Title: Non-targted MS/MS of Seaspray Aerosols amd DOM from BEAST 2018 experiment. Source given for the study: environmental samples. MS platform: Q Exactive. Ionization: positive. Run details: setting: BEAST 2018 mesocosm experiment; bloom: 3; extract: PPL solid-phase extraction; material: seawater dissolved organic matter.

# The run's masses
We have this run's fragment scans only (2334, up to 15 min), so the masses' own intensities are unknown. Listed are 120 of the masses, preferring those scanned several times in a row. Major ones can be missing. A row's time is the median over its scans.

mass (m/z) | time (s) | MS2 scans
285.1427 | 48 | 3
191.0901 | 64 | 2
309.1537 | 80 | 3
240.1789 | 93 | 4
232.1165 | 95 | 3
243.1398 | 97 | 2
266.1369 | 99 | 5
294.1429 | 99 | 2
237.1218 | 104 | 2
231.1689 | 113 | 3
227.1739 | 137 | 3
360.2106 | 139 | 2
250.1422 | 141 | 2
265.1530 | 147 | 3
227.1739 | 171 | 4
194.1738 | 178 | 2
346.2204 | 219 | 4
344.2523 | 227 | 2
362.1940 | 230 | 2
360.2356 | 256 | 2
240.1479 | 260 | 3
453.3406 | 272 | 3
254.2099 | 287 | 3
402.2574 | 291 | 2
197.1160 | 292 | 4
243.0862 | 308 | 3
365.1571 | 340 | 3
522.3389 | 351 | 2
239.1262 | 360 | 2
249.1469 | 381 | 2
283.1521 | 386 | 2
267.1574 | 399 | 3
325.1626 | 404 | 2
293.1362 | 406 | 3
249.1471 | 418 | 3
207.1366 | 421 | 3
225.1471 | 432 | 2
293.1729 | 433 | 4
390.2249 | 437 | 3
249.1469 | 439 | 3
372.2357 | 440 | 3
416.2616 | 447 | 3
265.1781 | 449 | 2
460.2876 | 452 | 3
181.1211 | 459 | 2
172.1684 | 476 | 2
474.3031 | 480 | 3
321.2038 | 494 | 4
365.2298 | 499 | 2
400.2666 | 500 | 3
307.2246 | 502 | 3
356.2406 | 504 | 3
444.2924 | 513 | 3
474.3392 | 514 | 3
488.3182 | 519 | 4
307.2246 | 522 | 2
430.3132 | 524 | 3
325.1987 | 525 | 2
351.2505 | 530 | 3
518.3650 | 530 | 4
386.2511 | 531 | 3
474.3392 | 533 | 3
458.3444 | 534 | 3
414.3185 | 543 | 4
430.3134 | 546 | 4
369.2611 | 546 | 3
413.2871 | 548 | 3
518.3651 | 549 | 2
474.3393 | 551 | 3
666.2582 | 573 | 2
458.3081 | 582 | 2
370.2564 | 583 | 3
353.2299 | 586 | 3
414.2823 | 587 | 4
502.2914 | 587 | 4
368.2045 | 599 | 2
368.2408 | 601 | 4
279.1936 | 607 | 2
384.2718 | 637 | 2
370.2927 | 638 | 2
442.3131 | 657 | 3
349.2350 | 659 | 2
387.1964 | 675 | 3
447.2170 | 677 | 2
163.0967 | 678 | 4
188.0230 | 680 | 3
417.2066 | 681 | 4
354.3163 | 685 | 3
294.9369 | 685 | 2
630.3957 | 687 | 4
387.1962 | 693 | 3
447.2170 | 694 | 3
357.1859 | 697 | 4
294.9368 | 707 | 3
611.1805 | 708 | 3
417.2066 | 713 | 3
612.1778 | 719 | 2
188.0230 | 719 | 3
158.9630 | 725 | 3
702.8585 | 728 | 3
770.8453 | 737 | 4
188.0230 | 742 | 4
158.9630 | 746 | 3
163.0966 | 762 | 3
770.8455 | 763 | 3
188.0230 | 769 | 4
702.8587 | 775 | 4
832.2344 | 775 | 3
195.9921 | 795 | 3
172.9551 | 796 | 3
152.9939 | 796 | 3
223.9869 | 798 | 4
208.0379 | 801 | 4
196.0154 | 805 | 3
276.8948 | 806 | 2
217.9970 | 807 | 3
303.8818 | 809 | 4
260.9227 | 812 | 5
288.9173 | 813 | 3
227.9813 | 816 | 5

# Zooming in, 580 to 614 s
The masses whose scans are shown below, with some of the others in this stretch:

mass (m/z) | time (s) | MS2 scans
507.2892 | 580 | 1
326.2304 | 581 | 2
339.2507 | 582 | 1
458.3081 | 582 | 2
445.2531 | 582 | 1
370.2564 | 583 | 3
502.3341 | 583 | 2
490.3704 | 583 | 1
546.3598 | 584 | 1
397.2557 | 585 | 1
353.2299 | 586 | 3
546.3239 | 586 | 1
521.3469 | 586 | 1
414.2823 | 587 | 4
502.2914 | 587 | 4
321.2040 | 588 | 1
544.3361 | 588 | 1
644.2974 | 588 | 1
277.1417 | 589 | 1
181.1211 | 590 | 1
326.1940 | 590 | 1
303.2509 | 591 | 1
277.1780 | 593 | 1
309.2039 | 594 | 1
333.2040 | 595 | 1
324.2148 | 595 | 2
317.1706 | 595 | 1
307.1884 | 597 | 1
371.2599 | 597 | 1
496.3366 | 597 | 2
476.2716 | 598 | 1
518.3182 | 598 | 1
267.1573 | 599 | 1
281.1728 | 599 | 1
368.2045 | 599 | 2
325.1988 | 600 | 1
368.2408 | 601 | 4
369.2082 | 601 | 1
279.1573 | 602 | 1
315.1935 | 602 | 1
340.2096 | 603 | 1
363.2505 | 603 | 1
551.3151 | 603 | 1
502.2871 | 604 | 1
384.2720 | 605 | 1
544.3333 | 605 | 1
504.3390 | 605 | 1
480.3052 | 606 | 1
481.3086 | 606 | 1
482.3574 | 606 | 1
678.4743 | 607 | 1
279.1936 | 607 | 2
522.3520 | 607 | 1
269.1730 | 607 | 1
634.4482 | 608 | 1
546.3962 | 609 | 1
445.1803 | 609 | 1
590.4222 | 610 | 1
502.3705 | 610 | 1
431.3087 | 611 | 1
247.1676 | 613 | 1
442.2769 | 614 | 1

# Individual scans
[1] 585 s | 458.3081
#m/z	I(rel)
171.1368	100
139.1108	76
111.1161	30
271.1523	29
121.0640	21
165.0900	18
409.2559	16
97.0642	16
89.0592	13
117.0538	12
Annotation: Likely formula C24H40O7 ([M+NH4]+, ion C24H44NO7+). Confidence 0.99.
Peaks: m/z 97.0642 C6H9O+ | m/z 111.1161 C8H15+ | m/z 117.0538 C5H9O3+ | m/z 121.0640 C8H9O+ | m/z 139.1108 C9H15O+ | m/z 165.0900 C10H13O2+ | m/z 171.1368 C10H19O2+ | m/z 271.1523 C14H23O5+ | m/z 409.2559 C23H37O6+

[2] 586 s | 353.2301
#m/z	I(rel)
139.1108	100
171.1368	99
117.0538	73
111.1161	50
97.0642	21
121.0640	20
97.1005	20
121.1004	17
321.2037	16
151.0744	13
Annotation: Likely formula C20H32O5 ([M+H]+, ion C20H33O5+). Confidence 0.99.
Peaks: m/z 97.0642 C6H9O+ | m/z 97.1005 C7H13+ | m/z 111.1161 C8H15+ | m/z 117.0538 C5H9O3+ | m/z 121.0640 C8H9O+ | m/z 121.1004 C9H13+ | m/z 139.1108 C9H15O+ | m/z 151.0744 C9H11O2+ | m/z 171.1368 C10H19O2+ | m/z 321.2037 C19H29O4+ (CH4O lost)

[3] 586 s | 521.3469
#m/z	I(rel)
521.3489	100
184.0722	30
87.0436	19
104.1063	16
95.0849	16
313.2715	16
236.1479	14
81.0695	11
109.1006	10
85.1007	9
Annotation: By mass alone: 109.1006 C8H13+, 104.1063 C5H14NO+, 95.0849 C7H11+, 87.0436 C4H7O2+, 85.1007 C6H13+, 81.0695 C6H9+. Often a marker: 104.1063 (choline); isomers are possible.

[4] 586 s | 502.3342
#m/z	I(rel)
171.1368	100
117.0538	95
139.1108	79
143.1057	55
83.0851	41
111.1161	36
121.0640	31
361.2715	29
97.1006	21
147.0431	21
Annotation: Likely formula C26H44O8 ([M+NH4]+, ion C26H48NO8+). Confidence 0.98.
Peaks: m/z 83.0851 C6H11+ | m/z 97.1006 C7H13+ | m/z 111.1161 C8H15+ | m/z 117.0538 C5H9O3+ | m/z 121.0640 C8H9O+ | m/z 139.1108 C9H15O+ | m/z 143.1057 C8H15O2+ | m/z 147.0431 C9H7O2+ | m/z 171.1368 C10H19O2+ | m/z 361.2715 C23H37O3+

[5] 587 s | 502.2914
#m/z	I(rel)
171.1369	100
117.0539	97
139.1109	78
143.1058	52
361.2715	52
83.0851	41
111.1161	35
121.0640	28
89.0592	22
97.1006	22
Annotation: lysophosphatidylethanolamine; LPE 20:4; C25H44NO7P; [M+H]+.
Peaks: m/z 83.0851 C6H11+ | m/z 97.1006 C7H13+ | m/z 111.1161 C8H15+ | m/z 117.0539 C5H9O3+ | m/z 121.0640 C8H9O+ | m/z 139.1109 C9H15O+ | m/z 143.1058 C8H15O2+ | m/z 171.1369 C10H19O2+ | m/z 361.2715 C23H37O3+

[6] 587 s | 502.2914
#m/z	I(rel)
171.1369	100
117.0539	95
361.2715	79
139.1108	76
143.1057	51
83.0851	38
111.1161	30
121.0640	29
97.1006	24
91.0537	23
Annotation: LPE 20:4, C25H44NO7P, [M+H]+; lysophosphatidylethanolamine by its class-specific fragments.
Peaks: m/z 83.0851 C6H11+ | m/z 91.0537 C7H7+ | m/z 97.1006 C7H13+ | m/z 111.1161 C8H15+ | m/z 117.0539 C5H9O3+ | m/z 121.0640 C8H9O+ | m/z 139.1108 C9H15O+ | m/z 143.1057 C8H15O2+ | m/z 171.1369 C10H19O2+ | m/z 361.2715 C23H37O3+

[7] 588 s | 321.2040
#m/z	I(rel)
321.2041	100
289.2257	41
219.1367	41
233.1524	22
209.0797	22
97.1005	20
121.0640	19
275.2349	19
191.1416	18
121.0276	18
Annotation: Ion formula C19H29O4+; adduct and structure open. Confidence 0.99.
Peaks: m/z 97.1005 C7H13+ | m/z 121.0276 C7H5O2+ | m/z 121.0640 C8H9O+ | m/z 191.1416 C13H19O+ | m/z 209.0797 C11H13O4+ | m/z 219.1367 C14H19O2+ | m/z 233.1524 C15H21O2+ (C4H8O2 lost) | m/z 321.2041 precursor

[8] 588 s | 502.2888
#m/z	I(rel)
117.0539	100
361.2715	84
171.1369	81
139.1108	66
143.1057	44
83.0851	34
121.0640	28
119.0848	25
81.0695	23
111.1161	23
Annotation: Fragments are those of a lysophosphatidylethanolamine. Mass fits LPE 20:4, C25H44NO7P, as [M+H]+. Double-bond position and branching are not determined.
Peaks: m/z 81.0695 C6H9+ | m/z 83.0851 C6H11+ | m/z 111.1161 C8H15+ | m/z 117.0539 C5H9O3+ | m/z 119.0848 C9H11+ | m/z 121.0640 C8H9O+ | m/z 139.1108 C9H15O+ | m/z 143.1057 C8H15O2+ | m/z 171.1369 C10H19O2+ | m/z 361.2715 C23H37O3+

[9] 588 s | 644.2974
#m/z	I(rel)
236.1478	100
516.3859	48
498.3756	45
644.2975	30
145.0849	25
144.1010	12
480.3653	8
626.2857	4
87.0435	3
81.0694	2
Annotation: By mass alone: 145.0849 C7H13O3+, 144.1010 C7H14NO2+.

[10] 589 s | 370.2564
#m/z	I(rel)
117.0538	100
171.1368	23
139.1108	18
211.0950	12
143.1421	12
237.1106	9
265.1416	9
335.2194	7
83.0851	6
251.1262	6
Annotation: Appears at about the same time as scan 2, and the two masses fit one molecule, C20H32O5, as [M+H]+ there and [M+NH4]+ here. The ion is then C20H36NO5+.
Peaks: m/z 83.0851 C6H11+ | m/z 117.0538 C5H9O3+ | m/z 139.1108 C9H15O+ | m/z 143.1421 C9H19O+ | m/z 171.1368 C10H19O2+ | m/z 211.0950 C11H15O4+ | m/z 335.2194 C20H31O4+ (H2O + NH3 lost)

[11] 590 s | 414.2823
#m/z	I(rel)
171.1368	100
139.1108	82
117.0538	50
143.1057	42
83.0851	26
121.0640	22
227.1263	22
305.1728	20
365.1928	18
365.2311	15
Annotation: Likely formula C22H36O6 ([M+NH4]+, ion C22H40NO6+). Confidence 0.96.
Peaks: m/z 83.0851 C6H11+ | m/z 117.0538 C5H9O3+ | m/z 121.0640 C8H9O+ | m/z 139.1108 C9H15O+ | m/z 143.1057 C8H15O2+ | m/z 171.1368 C10H19O2+ | m/z 227.1263 C12H19O4+

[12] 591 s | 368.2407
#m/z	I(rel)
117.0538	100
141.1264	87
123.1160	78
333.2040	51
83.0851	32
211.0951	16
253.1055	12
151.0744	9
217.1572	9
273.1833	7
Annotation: Ion formula C20H34NO5+; adduct and structure open. Confidence 1.00.
Peaks: m/z 83.0851 C6H11+ | m/z 117.0538 C5H9O3+ | m/z 123.1160 C9H15+ | m/z 141.1264 C9H17O+ | m/z 151.0744 C9H11O2+ | m/z 211.0951 C11H15O4+ | m/z 217.1572 C15H21O+ | m/z 253.1055 C13H17O5+ | m/z 273.1833 C18H25O2+ | m/z 333.2040 C20H29O4+ (H2O + NH3 lost)

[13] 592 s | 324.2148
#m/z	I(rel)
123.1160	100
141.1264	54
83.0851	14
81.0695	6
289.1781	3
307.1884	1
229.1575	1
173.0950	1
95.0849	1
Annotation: Ion formula C18H30NO4+; adduct and structure open. Confidence 1.00.
Peaks: m/z 81.0695 C6H9+ | m/z 83.0851 C6H11+ | m/z 123.1160 C9H15+ | m/z 141.1264 C9H17O+

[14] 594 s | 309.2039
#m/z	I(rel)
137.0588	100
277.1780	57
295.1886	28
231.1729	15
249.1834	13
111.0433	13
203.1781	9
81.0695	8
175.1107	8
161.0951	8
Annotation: Likely formula C18H28O4 ([M+H]+, ion C18H29O4+). Confidence 0.80.
Peaks: m/z 81.0695 C6H9+ | m/z 111.0433 C6H7O2+ | m/z 137.0588 C8H9O2+ | m/z 161.0951 C11H13O+ | m/z 175.1107 C12H15O+ | m/z 203.1781 C15H23+ | m/z 231.1729 C16H23O+ (C2H6O3 lost) | m/z 249.1834 C16H25O2+ (C2H4O2 lost) | m/z 277.1780 C17H25O3+ (CH4O lost) | m/z 295.1886 C17H27O4+ (CH2 lost)

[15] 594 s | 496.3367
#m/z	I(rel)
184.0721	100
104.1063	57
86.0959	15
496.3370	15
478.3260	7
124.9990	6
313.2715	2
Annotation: lysophosphatidylcholine; LPC 16:0; C24H50NO7P; [M+H]+. The spectrum gives chain length, not branching or attachment site.
Peaks: m/z 86.0959 C5H12N+ | m/z 104.1063 C5H14NO+ | m/z 124.9990 C2H6O4P+ | m/z 184.0721 C5H15NO4P+ | m/z 478.3260 C24H49NO6P+ (H2O lost) | m/z 496.3370 precursor

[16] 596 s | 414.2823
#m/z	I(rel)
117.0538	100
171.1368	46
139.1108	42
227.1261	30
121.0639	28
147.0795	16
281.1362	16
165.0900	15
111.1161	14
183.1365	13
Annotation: Likely formula C22H36O6 ([M+NH4]+, ion C22H40NO6+). Confidence 0.95.
Peaks: m/z 111.1161 C8H15+ | m/z 117.0538 C5H9O3+ | m/z 121.0639 C8H9O+ | m/z 139.1108 C9H15O+ | m/z 147.0795 C10H11O+ | m/z 165.0900 C10H13O2+ | m/z 171.1368 C10H19O2+ | m/z 183.1365 C11H19O2+ | m/z 227.1261 C12H19O4+

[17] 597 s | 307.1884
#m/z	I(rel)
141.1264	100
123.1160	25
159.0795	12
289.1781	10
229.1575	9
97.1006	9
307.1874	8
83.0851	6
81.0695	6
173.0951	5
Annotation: Ion formula C18H27O4+; adduct and structure open. Confidence 0.98.
Peaks: m/z 81.0695 C6H9+ | m/z 83.0851 C6H11+ | m/z 97.1006 C7H13+ | m/z 123.1160 C9H15+ | m/z 141.1264 C9H17O+ | m/z 159.0795 C11H11O+ | m/z 173.0951 C12H13O+ | m/z 229.1575 C16H21O+ (C2H6O3 lost) | m/z 289.1781 C18H25O3+ (H2O lost) | m/z 307.1874 precursor

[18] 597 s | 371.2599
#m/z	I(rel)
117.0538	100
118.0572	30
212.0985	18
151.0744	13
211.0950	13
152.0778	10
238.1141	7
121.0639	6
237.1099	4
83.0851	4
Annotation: Ion formula probably C20H36NO5+. The selected precursor is its M+1 isotope peak. Confidence 0.65.

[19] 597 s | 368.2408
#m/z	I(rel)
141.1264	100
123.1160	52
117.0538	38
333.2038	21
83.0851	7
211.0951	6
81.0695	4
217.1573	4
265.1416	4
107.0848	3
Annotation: Ion formula C20H34NO5+; adduct and structure open. Confidence 1.00.
Peaks: m/z 81.0695 C6H9+ | m/z 83.0851 C6H11+ | m/z 117.0538 C5H9O3+ | m/z 123.1160 C9H15+ | m/z 141.1264 C9H17O+ | m/z 211.0951 C11H15O4+ | m/z 333.2038 C20H29O4+ (H2O + NH3 lost)

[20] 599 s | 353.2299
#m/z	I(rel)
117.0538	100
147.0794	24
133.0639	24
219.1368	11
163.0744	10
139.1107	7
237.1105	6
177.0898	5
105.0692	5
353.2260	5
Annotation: Ion formula C20H33O5+; adduct and structure open. Confidence 1.00.
Peaks: m/z 105.0692 C8H9+ | m/z 117.0538 C5H9O3+ | m/z 133.0639 C9H9O+ | m/z 139.1107 C9H15O+ | m/z 147.0794 C10H11O+ | m/z 163.0744 C10H11O2+ | m/z 177.0898 C11H13O2+ | m/z 219.1368 C14H19O2+ | m/z 237.1105 C13H17O4+ | m/z 353.2260 precursor

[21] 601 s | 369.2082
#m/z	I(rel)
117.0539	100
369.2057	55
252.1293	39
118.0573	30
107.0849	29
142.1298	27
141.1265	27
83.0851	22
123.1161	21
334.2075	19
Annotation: Ion formula probably C19H30NO6+. The selected precursor is its M+1 isotope peak. Confidence 0.72.

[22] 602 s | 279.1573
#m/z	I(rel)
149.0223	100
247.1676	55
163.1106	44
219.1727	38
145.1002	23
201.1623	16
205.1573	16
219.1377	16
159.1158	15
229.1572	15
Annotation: Likely formula C16H22O4 ([M+H]+, ion C16H23O4+). Confidence 0.77.
Peaks: m/z 145.1002 C11H13+ | m/z 149.0223 C8H5O3+ | m/z 159.1158 C12H15+ | m/z 163.1106 C11H15O+ | m/z 201.1623 C15H21+ (CH2O4 lost) | m/z 205.1573 C14H21O+ (C2H2O3 lost)

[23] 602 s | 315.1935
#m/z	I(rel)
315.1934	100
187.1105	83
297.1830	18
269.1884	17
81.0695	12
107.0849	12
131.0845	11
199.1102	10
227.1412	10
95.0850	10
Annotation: Ion formula C20H27O3+; adduct and structure open. May be an in-source fragment. Confidence 0.99.
Peaks: m/z 81.0695 C6H9+ | m/z 95.0850 C7H11+ | m/z 107.0849 C8H11+ | m/z 131.0845 C10H11+ | m/z 187.1105 C13H15O+ | m/z 199.1102 C14H15O+ | m/z 227.1412 C16H19O+ (C4H8O2 lost) | m/z 269.1884 C19H25O+ (CH2O2 lost) | m/z 297.1830 C20H25O2+ (H2O lost) | m/z 315.1934 precursor

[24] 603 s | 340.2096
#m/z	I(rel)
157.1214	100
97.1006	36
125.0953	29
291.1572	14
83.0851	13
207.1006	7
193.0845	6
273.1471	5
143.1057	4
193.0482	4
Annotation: Likely formula C18H26O5 ([M+NH4]+, ion C18H30NO5+). Confidence 0.99.
Peaks: m/z 83.0851 C6H11+ | m/z 97.1006 C7H13+ | m/z 125.0953 C8H13O+ | m/z 143.1057 C8H15O2+ | m/z 157.1214 C9H17O2+ | m/z 193.0845 C11H13O3+ | m/z 207.1006 C12H15O3+ | m/z 273.1471 C17H21O3+ | m/z 291.1572 C17H23O4+

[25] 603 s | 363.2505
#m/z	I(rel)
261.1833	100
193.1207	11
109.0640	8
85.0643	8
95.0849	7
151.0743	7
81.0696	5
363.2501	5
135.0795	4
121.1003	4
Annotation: Ion formula C22H35O4+; adduct and structure open. Confidence 1.00.
Peaks: m/z 81.0696 C6H9+ | m/z 85.0643 C5H9O+ | m/z 95.0849 C7H11+ | m/z 109.0640 C7H9O+ | m/z 121.1003 C9H13+ | m/z 135.0795 C9H11O+ | m/z 151.0743 C9H11O2+ | m/z 193.1207 C12H17O2+ | m/z 261.1833 C17H25O2+ | m/z 363.2501 precursor

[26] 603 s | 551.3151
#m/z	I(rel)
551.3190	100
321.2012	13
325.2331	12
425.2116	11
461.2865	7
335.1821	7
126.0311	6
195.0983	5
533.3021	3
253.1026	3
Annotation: Unassigned.

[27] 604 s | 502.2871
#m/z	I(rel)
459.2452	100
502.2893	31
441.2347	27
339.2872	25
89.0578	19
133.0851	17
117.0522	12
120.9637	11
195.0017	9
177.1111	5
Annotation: C23H46NO7P, [M+Na]+: LPE 18:1 or an isomer (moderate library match).
Peaks: m/z 195.0017 C3H9NaO6P+ | m/z 339.2872 C21H39O3+ | m/z 441.2347 C21H39NaO6P+ (C2H7NO lost) | m/z 459.2452 C21H41NaO7P+ (C2H5N lost) | m/z 502.2893 precursor

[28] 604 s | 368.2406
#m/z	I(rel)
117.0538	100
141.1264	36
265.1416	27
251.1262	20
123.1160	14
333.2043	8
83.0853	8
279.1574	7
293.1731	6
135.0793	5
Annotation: Ion formula C20H34NO5+; adduct and structure open. Confidence 1.00.
Peaks: m/z 83.0853 C6H11+ | m/z 117.0538 C5H9O3+ | m/z 123.1160 C9H15+ | m/z 135.0793 C9H11O+ | m/z 141.1264 C9H17O+ | m/z 251.1262 C14H19O4+ | m/z 265.1416 C15H21O4+ | m/z 279.1574 C16H23O4+ (C4H11NO lost) | m/z 293.1731 C17H25O4+ (C3H9NO lost) | m/z 333.2043 C20H29O4+ (H2O + NH3 lost)

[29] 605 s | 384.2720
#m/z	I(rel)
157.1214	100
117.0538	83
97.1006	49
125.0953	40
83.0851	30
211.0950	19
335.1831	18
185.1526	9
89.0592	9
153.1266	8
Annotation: Likely formula C21H34O5 ([M+NH4]+, ion C21H38NO5+). Confidence 0.94.
Peaks: m/z 83.0851 C6H11+ | m/z 97.1006 C7H13+ | m/z 117.0538 C5H9O3+ | m/z 125.0953 C8H13O+ | m/z 153.1266 C10H17O+ | m/z 157.1214 C9H17O2+ | m/z 185.1526 C11H21O2+ | m/z 211.0950 C11H15O4+

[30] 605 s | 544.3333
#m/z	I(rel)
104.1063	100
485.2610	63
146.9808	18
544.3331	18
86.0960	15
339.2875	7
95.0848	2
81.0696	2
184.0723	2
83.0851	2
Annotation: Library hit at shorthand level: LPC 18:1 | C26H52NO7P | [M+Na]+. Double-bond position and branching are not determined.
Peaks: m/z 81.0696 C6H9+ | m/z 83.0851 C6H11+ | m/z 86.0960 C5H12N+ | m/z 95.0848 C7H11+ | m/z 104.1063 C5H14NO+ | m/z 146.9808 C2H5NaO4P+ | m/z 339.2875 C21H39O3+ | m/z 485.2610 C23H43NaO7P+ (C3H9N lost) | m/z 544.3331 precursor

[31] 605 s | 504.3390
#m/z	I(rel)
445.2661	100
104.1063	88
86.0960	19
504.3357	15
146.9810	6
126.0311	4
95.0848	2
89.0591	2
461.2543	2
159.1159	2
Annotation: A weak lead: LPC O-16:0, C24H52NO6P, [M+Na]+. Confidence 0.64.
Peaks: m/z 86.0960 C5H12N+ | m/z 104.1063 C5H14NO+ | m/z 146.9810 C2H5NaO4P+ | m/z 445.2661 C21H43NaO6P+ (C3H9N lost) | m/z 504.3357 precursor

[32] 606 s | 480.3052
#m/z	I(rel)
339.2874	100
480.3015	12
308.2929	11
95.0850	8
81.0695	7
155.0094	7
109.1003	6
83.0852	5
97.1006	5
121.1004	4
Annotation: Elutes with scan 27, and the two masses fit one molecule, C23H46NO7P, as [M+Na]+ there and [M+H]+ here. [M+H]+ of LPE 18:1, C23H46NO7P (rule-based lipid annotation).
Peaks: m/z 81.0695 C6H9+ | m/z 83.0852 C6H11+ | m/z 95.0850 C7H11+ | m/z 97.1006 C7H13+ | m/z 109.1003 C8H13+ | m/z 121.1004 C9H13+ | m/z 155.0094 C3H8O5P+ | m/z 308.2929 C20H38NO+ | m/z 339.2874 C21H39O3+ | m/z 480.3015 precursor

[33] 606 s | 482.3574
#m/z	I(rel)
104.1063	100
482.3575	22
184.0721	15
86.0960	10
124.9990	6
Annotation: Elutes with scan 31, and the two masses fit one molecule, C24H52NO6P, as [M+Na]+ there and [M+H]+ here. Probably LPC O-16:0, C24H52NO6P, as [M+H]+. Confidence 0.84.
Peaks: m/z 86.0960 C5H12N+ | m/z 104.1063 C5H14NO+ | m/z 124.9990 C2H6O4P+ | m/z 184.0721 C5H15NO4P+ | m/z 482.3575 precursor

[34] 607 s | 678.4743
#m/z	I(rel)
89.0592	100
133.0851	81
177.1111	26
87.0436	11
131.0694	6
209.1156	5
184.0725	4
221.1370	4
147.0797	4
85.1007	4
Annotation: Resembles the [M+NH4]+ spectrum of Nonoxynol-9 (CCCCCCCCCc1ccc(OCCOCCOCCOCCOCCOCCOCCOCCOCCO)cc1, m/z 634.4525); the precursor differs by +C2H4O. That gives C35H64O11 ([M+NH4]+). The formula is firmer than the structure.
Peaks: m/z 85.1007 C6H13+ | m/z 87.0436 C4H7O2+ | m/z 89.0592 C4H9O2+ | m/z 131.0694 C6H11O3+ | m/z 133.0851 C6H13O3+ | m/z 147.0797 C10H11O+ | m/z 177.1111 C8H17O4+ | m/z 209.1156 C12H17O3+ | m/z 221.1370 C10H21O5+

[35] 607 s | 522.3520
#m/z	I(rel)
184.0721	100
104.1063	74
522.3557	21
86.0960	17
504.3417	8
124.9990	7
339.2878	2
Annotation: Appears at about the same time as scan 30, and together they fit one molecule, C26H52NO7P, as [M+Na]+ there and [M+H]+ here. Fragments are those of a lysophosphatidylcholine. Mass fits LPC 18:1, C26H52NO7P, as [M+H]+.
Peaks: m/z 86.0960 C5H12N+ | m/z 104.1063 C5H14NO+ | m/z 124.9990 C2H6O4P+ | m/z 184.0721 C5H15NO4P+ | m/z 504.3417 C26H51NO6P+ (H2O lost) | m/z 522.3557 precursor

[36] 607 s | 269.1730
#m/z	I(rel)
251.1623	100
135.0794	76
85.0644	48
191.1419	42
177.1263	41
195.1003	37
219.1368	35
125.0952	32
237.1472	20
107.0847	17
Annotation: Ion formula C15H25O4+; adduct and structure open. Confidence 0.99.
Peaks: m/z 85.0644 C5H9O+ | m/z 107.0847 C8H11+ | m/z 125.0952 C8H13O+ | m/z 135.0794 C9H11O+ | m/z 177.1263 C12H17O+ (C3H8O3 lost) | m/z 191.1419 C13H19O+ (C2H6O3 lost) | m/z 195.1003 C11H15O3+ (C4H10O lost) | m/z 219.1368 C14H19O2+ | m/z 237.1472 C14H21O3+ (CH4O lost) | m/z 251.1623 C15H23O3+ (H2O lost)

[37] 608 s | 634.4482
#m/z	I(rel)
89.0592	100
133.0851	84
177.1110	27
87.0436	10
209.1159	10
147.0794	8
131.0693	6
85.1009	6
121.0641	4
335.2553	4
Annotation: Level 3: C33H60O10 | [M+NH4]+ | Nonoxynol-9 or isomer | CCCCCCCCCc1ccc(OCCOCCOCCOCCOCCOCCOCCOCCOCCO)cc1.
Peaks: m/z 85.1009 C6H13+ | m/z 87.0436 C4H7O2+ | m/z 89.0592 C4H9O2+ | m/z 121.0641 C8H9O+ | m/z 131.0693 C6H11O3+ | m/z 133.0851 C6H13O3+ | m/z 147.0794 C10H11O+ | m/z 177.1110 C8H17O4+ | m/z 209.1159 C12H17O3+ | m/z 335.2553 C21H35O3+

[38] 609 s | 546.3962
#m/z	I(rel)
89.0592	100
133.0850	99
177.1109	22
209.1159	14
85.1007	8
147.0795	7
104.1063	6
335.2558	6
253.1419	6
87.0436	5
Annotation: Likely formula C29H52O8 ([M+NH4]+, ion C29H56NO8+). Confidence 0.98. Likely class: Benzene and substituted derivatives.
Possible structures for C29H52O8 [M+NH4]+ (probability): 0.31 CCCCCCC(C)(C)c1ccc(OCCOCCOCCOCCOCCOCCOCCO)cc1 | 0.23 CCCCCCCCCc1ccc(OCCOCCOCCOCCOCCOCCOCCO)cc1 | 0.46 something else
Peaks: m/z 85.1007 C6H13+ | m/z 87.0436 C4H7O2+ | m/z 147.0795 C10H11O+ | m/z 209.1159 C12H17O3+ | m/z 253.1419 C14H21O4+

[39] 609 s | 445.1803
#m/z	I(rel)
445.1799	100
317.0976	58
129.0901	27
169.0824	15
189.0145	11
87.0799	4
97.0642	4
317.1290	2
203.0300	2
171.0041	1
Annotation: Likely formula C22H30O8 ([M+Na]+, ion C22H30NaO8+). Confidence 0.96.
Peaks: m/z 87.0799 C5H11O+ | m/z 97.0642 C6H9O+ | m/z 129.0901 C7H13O2+ | m/z 169.0824 C7H14NaO3+ | m/z 189.0145 C8H6NaO4+ | m/z 317.0976 C15H18NaO6+ | m/z 445.1799 precursor

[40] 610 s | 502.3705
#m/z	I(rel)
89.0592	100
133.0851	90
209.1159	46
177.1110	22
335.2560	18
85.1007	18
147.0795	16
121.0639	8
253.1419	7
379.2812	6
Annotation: Likely formula C27H48O7 ([M+NH4]+, ion C27H52NO7+). Confidence 0.99.
Possible structures for C27H48O7 [M+NH4]+ (probability): 0.19 CCCCCCC(C)(C)c1ccc(OCCOCCOCCOCCOCCOCCO)cc1 | 0.11 CCCCCCCCCc1ccc(OCCOCCOCCOCCOCCOCCO)cc1 | 0.70 something else
Peaks: m/z 85.1007 C6H13+ | m/z 121.0639 C8H9O+ | m/z 147.0795 C10H11O+ | m/z 209.1159 C12H17O3+ | m/z 253.1419 C14H21O4+

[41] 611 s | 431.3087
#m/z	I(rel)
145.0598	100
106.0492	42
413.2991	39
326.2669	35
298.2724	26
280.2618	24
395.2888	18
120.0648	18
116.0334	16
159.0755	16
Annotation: Likely formula C22H42N2O6 ([M+H]+, ion C22H43N2O6+). Confidence 0.96.
Peaks: m/z 106.0492 C3H8NO3+ | m/z 116.0334 C4H6NO3+ | m/z 120.0648 C4H10NO3+ | m/z 145.0598 C5H9N2O3+ | m/z 159.0755 C6H11N2O3+ | m/z 280.2618 C18H34NO+ | m/z 298.2724 C18H36NO2+ | m/z 326.2669 C19H36NO3+ | m/z 395.2888 C22H39N2O4+ (2 H2O lost) | m/z 413.2991 C22H41N2O5+ (H2O lost)

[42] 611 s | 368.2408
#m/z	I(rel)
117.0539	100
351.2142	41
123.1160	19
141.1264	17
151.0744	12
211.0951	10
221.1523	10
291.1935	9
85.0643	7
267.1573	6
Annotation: Likely formula C20H30O5 ([M+NH4]+, ion C20H34NO5+). Confidence 0.94.
Peaks: m/z 85.0643 C5H9O+ | m/z 117.0539 C5H9O3+ | m/z 123.1160 C9H15+ | m/z 141.1264 C9H17O+ | m/z 151.0744 C9H11O2+ | m/z 211.0951 C11H15O4+ | m/z 221.1523 C14H21O2+ | m/z 267.1573 C15H23O4+ | m/z 291.1935 C18H27O3+ (C2H7NO2 lost) | m/z 351.2142 C20H31O5+ (NH3 lost)

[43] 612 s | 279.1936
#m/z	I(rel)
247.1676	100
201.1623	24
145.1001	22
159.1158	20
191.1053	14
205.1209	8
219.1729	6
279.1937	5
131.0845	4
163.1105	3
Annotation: Ion formula C17H27O3+; adduct and structure open. Confidence 1.00.
Peaks: m/z 131.0845 C10H11+ | m/z 145.1001 C11H13+ | m/z 159.1158 C12H15+ | m/z 191.1053 C12H15O2+ (C5H12O lost) | m/z 201.1623 C15H21+ (C2H6O3 lost) | m/z 205.1209 C13H17O2+ (C4H10O lost) | m/z 219.1729 C15H23O+ (C2H4O2 lost) | m/z 247.1676 C16H23O2+ (CH4O lost) | m/z 279.1937 precursor

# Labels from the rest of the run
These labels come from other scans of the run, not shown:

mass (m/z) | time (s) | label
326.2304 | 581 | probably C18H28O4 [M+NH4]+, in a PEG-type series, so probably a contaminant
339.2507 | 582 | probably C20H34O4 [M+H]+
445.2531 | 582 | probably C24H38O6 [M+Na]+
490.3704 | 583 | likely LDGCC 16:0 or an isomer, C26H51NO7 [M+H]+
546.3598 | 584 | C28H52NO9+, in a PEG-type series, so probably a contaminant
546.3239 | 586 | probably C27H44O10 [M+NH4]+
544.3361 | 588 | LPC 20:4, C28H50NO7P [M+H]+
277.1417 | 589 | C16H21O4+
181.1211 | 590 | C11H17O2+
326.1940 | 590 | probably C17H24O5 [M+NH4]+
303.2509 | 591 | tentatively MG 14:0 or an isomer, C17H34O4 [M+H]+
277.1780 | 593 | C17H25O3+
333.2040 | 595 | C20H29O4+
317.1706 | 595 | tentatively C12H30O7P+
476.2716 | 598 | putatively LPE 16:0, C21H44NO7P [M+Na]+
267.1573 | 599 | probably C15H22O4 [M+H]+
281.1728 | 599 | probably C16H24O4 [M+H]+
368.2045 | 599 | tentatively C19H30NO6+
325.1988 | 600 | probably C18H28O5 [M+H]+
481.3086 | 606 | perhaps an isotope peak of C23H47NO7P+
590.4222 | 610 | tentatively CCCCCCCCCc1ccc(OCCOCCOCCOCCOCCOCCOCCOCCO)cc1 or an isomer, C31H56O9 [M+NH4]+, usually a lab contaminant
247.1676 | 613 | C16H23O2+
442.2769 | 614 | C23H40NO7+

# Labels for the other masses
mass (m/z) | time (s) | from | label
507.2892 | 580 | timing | probably [M+Na]+ of the molecule that gives 502.3341 (C26H44O8), in a PEG-type series, so probably a contaminant
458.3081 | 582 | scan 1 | probably C24H40O7 [M+NH4]+, in a PEG-type series, so probably a contaminant
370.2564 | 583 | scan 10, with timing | probably [M+NH4]+ of the molecule that gives 353.2299 (C20H32O5)
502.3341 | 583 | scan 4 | probably C26H44O8 [M+NH4]+, in a PEG-type series, so probably a contaminant
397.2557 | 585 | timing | probably [M+H]+ of the molecule that gives 414.2823 (C22H36O6), in a PEG-type series, so probably a contaminant
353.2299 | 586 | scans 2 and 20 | probably C20H32O5 [M+H]+
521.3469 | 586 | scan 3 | not assigned
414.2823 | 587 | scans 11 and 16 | probably C22H36O6 [M+NH4]+, in a PEG-type series, so probably a contaminant
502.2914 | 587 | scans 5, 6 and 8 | LPE 20:4, C25H44NO7P [M+H]+
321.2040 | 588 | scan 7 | C19H29O4+
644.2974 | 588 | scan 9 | not assigned
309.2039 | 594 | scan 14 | probably C18H28O4 [M+H]+
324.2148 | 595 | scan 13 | C18H30NO4+
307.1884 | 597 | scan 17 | C18H27O4+
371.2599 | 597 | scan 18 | perhaps an isotope peak of C20H36NO5+
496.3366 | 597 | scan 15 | LPC 16:0, C24H50NO7P [M+H]+
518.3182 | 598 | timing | probably [M+Na]+ of the molecule that gives 496.3366 (LPC 16:0)
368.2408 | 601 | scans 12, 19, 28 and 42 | probably C20H30O5 [M+NH4]+
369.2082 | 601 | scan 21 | perhaps an isotope peak of C19H30NO6+
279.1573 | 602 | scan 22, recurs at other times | probably C16H22O4 [M+H]+ (perhaps background, or a peak's tail)
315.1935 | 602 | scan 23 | C20H27O3+
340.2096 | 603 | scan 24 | probably C18H26O5 [M+NH4]+
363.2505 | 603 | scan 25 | C22H35O4+
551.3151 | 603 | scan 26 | not assigned
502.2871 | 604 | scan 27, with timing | probably [M+Na]+ of the molecule that gives 480.3052 (LPE 18:1)
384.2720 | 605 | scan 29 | probably C21H34O5 [M+NH4]+
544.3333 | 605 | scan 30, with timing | probably [M+Na]+ of the molecule that gives 522.3520 (LPC 18:1)
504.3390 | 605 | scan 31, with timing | probably [M+Na]+ of the molecule that gives 482.3574 (likely LPC O-16:0)
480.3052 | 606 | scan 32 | LPE 18:1, C23H46NO7P [M+H]+
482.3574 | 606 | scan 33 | likely LPC O-16:0, C24H52NO6P [M+H]+
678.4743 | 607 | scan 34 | probably C35H64O11 [M+NH4]+, in a PEG-type series, so probably a contaminant
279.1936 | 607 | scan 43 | C17H27O3+
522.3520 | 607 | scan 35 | LPC 18:1, C26H52NO7P [M+H]+
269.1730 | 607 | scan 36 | C15H25O4+
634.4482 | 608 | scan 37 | tentatively Nonoxynol-9 or an isomer, C33H60O10 [M+NH4]+, usually a lab contaminant
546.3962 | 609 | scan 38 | probably C29H52O8 [M+NH4]+, in a PEG-type series, so probably a contaminant
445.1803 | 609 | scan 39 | probably C22H30O8 [M+Na]+
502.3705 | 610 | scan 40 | probably C27H48O7 [M+NH4]+, in a PEG-type series, so probably a contaminant
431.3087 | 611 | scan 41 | probably C22H42N2O6 [M+H]+

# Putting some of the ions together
- At 583 s, 2 masses probably come from one molecule, C26H44O8, in a PEG-type series, so probably a contaminant: 502.3341 [M+NH4]+ and 507.2892 [M+Na]+.
- At 586 s, 2 masses probably come from one molecule, C20H32O5: 353.2299 [M+H]+ and 370.2564 [M+NH4]+.
- At 587 s, 2 masses probably come from one molecule, C22H36O6, in a PEG-type series, so probably a contaminant: 414.2823 [M+NH4]+ and 397.2557 [M+H]+.
- At 597 s, 2 masses probably come from one molecule, LPC 16:0 (C24H50NO7P): 496.3366 [M+H]+ and 518.3182 [M+Na]+.
- At 606 s, 2 masses probably come from one molecule, LPE 18:1 (C23H46NO7P): 480.3052 [M+H]+ and 502.2871 [M+Na]+.
- At 606 s, 2 masses probably come from one molecule, likely LPC O-16:0 (C24H52NO6P): 482.3574 [M+H]+ and 504.3390 [M+Na]+.
- At 607 s, 2 masses probably come from one molecule, LPC 18:1 (C26H52NO7P): 522.3520 [M+H]+ and 544.3333 [M+Na]+.